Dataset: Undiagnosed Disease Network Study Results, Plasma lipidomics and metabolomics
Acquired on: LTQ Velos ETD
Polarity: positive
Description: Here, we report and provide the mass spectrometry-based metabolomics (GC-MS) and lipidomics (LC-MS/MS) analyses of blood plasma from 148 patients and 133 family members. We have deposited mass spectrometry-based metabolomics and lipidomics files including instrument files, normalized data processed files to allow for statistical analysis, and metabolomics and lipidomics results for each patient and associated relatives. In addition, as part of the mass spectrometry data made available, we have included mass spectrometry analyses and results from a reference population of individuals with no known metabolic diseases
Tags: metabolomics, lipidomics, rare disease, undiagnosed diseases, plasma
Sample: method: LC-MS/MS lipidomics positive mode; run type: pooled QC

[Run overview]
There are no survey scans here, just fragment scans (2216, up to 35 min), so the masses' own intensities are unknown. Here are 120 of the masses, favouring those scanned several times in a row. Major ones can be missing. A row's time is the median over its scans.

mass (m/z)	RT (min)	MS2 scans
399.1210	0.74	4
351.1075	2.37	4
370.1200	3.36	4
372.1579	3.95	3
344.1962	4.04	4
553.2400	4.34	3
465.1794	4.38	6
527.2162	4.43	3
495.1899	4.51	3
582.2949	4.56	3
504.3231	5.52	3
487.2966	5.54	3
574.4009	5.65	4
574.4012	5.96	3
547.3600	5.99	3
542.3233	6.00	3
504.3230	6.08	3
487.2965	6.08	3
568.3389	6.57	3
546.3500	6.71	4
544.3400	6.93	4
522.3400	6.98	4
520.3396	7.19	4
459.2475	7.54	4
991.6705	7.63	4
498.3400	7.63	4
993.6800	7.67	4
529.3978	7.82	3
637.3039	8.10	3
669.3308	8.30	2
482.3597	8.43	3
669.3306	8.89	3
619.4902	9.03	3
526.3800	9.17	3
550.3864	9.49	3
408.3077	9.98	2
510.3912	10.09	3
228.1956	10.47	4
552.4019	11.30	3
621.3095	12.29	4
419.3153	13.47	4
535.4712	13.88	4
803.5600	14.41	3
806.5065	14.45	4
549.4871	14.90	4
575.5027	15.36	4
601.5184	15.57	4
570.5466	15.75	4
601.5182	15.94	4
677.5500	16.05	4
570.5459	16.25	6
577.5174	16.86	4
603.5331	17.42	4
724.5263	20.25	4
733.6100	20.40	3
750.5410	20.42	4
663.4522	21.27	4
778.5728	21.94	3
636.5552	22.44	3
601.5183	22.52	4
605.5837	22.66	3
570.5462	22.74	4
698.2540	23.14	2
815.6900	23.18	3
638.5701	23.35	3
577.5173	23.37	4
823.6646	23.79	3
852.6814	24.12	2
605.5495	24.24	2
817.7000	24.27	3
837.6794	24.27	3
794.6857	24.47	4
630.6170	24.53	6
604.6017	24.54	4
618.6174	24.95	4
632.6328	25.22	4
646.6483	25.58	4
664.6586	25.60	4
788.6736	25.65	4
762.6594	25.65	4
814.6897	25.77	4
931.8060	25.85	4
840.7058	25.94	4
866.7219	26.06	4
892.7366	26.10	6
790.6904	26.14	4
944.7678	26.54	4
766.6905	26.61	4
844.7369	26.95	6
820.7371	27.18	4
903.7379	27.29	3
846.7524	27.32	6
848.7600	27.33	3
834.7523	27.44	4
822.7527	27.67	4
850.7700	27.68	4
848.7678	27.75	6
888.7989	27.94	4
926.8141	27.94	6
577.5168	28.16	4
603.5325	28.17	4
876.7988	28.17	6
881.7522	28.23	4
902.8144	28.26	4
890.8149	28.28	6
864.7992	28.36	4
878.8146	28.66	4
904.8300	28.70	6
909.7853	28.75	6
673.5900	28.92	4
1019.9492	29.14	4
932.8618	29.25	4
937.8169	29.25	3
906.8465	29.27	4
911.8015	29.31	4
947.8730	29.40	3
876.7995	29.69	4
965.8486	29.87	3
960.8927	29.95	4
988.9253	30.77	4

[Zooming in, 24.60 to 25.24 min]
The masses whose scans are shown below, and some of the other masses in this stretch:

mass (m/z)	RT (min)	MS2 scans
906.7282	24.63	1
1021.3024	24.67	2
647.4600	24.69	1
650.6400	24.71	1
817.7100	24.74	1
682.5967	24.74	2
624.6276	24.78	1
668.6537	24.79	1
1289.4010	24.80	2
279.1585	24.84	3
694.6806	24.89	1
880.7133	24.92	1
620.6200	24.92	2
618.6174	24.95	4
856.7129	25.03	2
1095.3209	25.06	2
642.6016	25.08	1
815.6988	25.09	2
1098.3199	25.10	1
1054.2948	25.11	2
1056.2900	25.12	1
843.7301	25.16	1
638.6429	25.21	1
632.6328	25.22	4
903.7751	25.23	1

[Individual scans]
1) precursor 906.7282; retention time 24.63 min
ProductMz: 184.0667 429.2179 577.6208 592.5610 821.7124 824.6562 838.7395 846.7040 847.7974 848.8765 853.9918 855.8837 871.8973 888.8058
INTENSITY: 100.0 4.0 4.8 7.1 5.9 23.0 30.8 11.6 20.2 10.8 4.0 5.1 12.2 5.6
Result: Best ion formula, uncertain: C54H101NO7P+. This scan alone may not settle the call.

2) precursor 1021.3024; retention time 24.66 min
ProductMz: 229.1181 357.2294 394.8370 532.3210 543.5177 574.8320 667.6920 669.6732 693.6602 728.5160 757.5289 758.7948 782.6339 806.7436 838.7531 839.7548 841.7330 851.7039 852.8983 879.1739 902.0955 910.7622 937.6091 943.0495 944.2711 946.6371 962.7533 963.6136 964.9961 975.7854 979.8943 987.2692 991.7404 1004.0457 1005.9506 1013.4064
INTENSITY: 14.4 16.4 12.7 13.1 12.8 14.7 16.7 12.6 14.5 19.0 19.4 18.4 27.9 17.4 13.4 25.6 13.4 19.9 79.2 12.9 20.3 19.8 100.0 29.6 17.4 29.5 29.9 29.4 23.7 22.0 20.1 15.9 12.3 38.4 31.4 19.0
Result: Best ion formula, uncertain: C47H54N2NaO22+. Another ion of the same compound would help confirm this. Some main peaks are unassigned, so the spectrum may be mixed.

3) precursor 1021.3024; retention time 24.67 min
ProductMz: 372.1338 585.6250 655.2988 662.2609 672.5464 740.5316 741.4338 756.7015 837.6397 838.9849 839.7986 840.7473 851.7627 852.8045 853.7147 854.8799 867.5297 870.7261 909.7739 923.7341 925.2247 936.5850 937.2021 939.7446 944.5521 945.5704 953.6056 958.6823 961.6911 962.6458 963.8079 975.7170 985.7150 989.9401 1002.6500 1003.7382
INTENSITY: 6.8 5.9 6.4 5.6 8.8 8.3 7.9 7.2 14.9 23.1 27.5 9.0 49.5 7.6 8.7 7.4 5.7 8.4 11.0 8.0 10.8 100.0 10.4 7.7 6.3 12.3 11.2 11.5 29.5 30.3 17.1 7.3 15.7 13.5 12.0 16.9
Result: Best ion formula, uncertain: C47H54N2NaO22+. Another ion of the same compound would help confirm this. Some main peaks are unassigned, so the spectrum may be mixed.

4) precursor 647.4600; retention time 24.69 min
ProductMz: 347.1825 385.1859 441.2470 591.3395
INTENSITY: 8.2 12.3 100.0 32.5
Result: Best ion formula, uncertain: C42H64O3P+. This scan alone may not settle the call. Some main peaks are unassigned, so the spectrum may be mixed.

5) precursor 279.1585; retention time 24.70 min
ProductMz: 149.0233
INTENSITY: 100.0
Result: C16H23O4+; most likely C16H22O4 as [M+H]+. No structure assigned. (p = 0.89).
Candidates for C16H22O4 [M+H]+, with the chance of each: Diisobutyl phthalate, CC(C)COC(=O)c1ccccc1C(=O)OCC(C)C (0.29) | Dibutyl phthalate, CCCCOC(=O)c1ccccc1C(=O)OCCCC (0.07) | Octyl hydrogen phthalate, CCCCCCCCOC(=O)c1ccccc1C(=O)O (0.06) | MEHP, CCCCC(CC)COC(=O)c1ccccc1C(=O)O (0.05) | not listed (0.53)
Peak formulas, by exact mass: 149.0233 C8H5O3+

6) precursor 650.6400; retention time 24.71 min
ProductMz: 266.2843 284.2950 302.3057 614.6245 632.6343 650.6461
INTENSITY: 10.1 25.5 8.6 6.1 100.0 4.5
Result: A weak lead: Cer 42:1;O2, C42H83NO3, [M+H]+. (p = 0.67).
Peak formulas, by exact mass: 266.2843 C18H36N+ | 284.2950 C18H38NO+ | 302.3057 C18H40NO2+ | 614.6245 C42H80NO+ loss of 2 H2O | 632.6343 C42H82NO2+ loss of H2O | 650.6461 C42H84NO3+ (precursor)

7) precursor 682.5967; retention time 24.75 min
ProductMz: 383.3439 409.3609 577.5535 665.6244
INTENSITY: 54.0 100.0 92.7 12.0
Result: Ion formula C41H80NO6+; adduct and structure open. This scan alone may not settle the call. Some main peaks are unassigned, so the spectrum may be mixed.

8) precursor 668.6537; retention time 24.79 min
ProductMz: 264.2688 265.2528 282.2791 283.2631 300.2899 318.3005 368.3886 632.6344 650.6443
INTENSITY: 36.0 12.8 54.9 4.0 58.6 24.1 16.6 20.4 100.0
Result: Likely the lipid Cer 42:0;O3 (C42H85NO4, [M+H]+). (p = 0.74).
Peak formulas, by exact mass: 264.2688 C18H34N+ | 265.2528 C18H33O+ | 282.2791 C18H36NO+ | 283.2631 C18H35O2+ | 300.2899 C18H38NO2+ | 318.3005 C18H40NO3+ | 368.3886 C24H50NO+ | 632.6344 C42H82NO2+ loss of 2 H2O | 650.6443 C42H84NO3+ loss of H2O

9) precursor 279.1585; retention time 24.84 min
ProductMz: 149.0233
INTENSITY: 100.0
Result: C16H23O4+; most likely C16H22O4 as [M+H]+. No structure assigned. (p = 0.80). Likely class: Benzene and substituted derivatives.
Candidates for C16H22O4 [M+H]+, with the chance of each: Dibutyl phthalate, CCCCOC(=O)c1ccccc1C(=O)OCCCC (0.27) | Diisobutyl phthalate, CC(C)COC(=O)c1ccccc1C(=O)OCC(C)C (0.05) | Octyl hydrogen phthalate, CCCCCCCCOC(=O)c1ccccc1C(=O)O (0.05) | not listed (0.63)
Peak formulas, by exact mass: 149.0233 C8H5O3+

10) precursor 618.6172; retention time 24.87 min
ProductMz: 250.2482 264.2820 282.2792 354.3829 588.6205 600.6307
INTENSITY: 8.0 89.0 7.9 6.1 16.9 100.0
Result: Best ion formula, uncertain: C41H80NO2+. This scan alone may not settle the call.

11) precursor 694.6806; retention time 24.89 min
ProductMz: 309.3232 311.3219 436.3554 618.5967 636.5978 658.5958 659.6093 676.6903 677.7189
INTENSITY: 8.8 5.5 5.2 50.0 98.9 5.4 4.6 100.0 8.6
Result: Likely inorganic or metal-containing ion. (p = 0.65)

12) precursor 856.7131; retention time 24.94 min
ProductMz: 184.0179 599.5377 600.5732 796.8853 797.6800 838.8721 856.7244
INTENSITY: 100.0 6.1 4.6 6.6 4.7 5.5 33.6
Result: Best ion formula, uncertain: C50H99NO7P+. This scan alone may not settle the call. Some main peaks are unassigned, so the spectrum may be mixed.

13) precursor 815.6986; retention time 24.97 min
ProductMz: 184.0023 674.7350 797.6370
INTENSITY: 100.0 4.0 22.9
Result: Best ion formula, uncertain: C47H96N2O6P+. This scan alone may not settle the call.

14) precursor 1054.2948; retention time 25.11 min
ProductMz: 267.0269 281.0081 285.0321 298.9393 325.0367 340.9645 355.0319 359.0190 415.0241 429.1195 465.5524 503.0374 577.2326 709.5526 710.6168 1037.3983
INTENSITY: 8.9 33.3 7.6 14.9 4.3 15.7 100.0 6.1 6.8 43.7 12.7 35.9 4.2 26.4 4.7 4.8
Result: Likely siloxane background ion. This scan alone may not settle the call. (p = 0.93)

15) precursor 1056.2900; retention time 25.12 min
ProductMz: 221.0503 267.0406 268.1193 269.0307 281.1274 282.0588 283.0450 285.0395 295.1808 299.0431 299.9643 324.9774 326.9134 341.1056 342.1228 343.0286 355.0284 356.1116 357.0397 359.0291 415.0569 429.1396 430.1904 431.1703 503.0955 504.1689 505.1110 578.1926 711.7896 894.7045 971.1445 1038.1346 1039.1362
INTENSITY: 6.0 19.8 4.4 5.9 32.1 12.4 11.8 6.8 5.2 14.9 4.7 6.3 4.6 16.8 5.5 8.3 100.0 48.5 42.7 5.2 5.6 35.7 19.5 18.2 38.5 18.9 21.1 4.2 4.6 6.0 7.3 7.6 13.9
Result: Likely siloxane background ion. This scan alone may not settle the call. (p = 0.93)

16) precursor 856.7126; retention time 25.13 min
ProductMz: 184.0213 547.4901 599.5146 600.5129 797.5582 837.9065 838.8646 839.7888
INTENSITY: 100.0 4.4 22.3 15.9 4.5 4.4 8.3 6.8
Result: Best ion formula, uncertain: C50H99NO7P+. This scan alone may not settle the call. Some main peaks are unassigned, so the spectrum may be mixed.

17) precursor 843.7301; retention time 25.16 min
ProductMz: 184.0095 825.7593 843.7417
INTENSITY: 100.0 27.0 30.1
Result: Best ion formula, uncertain: C49H100N2O6P+. This scan alone may not settle the call. Some main peaks are unassigned, so the spectrum may be mixed.

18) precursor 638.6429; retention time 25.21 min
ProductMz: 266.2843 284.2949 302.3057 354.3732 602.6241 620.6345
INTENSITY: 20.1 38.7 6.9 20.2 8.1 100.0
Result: Likely the lipid Cer 41:0;O2 (C41H83NO3, [M+H]+). (p = 0.82).
Peak formulas, by exact mass: 266.2843 C18H36N+ | 284.2949 C18H38NO+ | 302.3057 C18H40NO2+ | 354.3732 C23H48NO+ | 602.6241 C41H80NO+ loss of 2 H2O | 620.6345 C41H82NO2+ loss of H2O

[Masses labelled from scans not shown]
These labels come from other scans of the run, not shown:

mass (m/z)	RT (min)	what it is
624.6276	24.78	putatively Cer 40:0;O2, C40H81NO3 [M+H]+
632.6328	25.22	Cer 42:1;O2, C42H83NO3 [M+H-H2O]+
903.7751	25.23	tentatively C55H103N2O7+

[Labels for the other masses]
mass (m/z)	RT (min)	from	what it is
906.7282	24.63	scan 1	tentatively C54H101NO7P+
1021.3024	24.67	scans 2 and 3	tentatively C47H54N2NaO22+ (the spectrum may be mixed)
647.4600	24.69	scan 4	tentatively C42H64O3P+ (the spectrum may be mixed)
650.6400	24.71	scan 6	tentatively Cer 42:1;O2, C42H83NO3 [M+H]+
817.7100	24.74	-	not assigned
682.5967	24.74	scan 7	probably C41H80NO6+ (the spectrum may be mixed)
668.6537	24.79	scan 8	likely Cer 42:0;O3, C42H85NO4 [M+H]+
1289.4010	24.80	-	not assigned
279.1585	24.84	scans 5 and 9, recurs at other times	probably C16H22O4 [M+H]+ (perhaps background, or a peak's tail)
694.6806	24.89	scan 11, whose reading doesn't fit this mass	not assigned
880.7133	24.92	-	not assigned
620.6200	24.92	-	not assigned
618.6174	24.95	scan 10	tentatively C41H80NO2+
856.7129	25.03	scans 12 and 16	tentatively C50H99NO7P+ (the spectrum may be mixed)
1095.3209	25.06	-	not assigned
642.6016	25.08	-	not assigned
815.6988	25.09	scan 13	tentatively C47H96N2O6P+
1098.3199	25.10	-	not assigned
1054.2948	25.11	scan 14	probably a siloxane background ion
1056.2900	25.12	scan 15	probably a siloxane background ion
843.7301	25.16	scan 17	tentatively C49H100N2O6P+ (the spectrum may be mixed)
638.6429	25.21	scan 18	likely Cer 41:0;O2, C41H83NO3 [M+H]+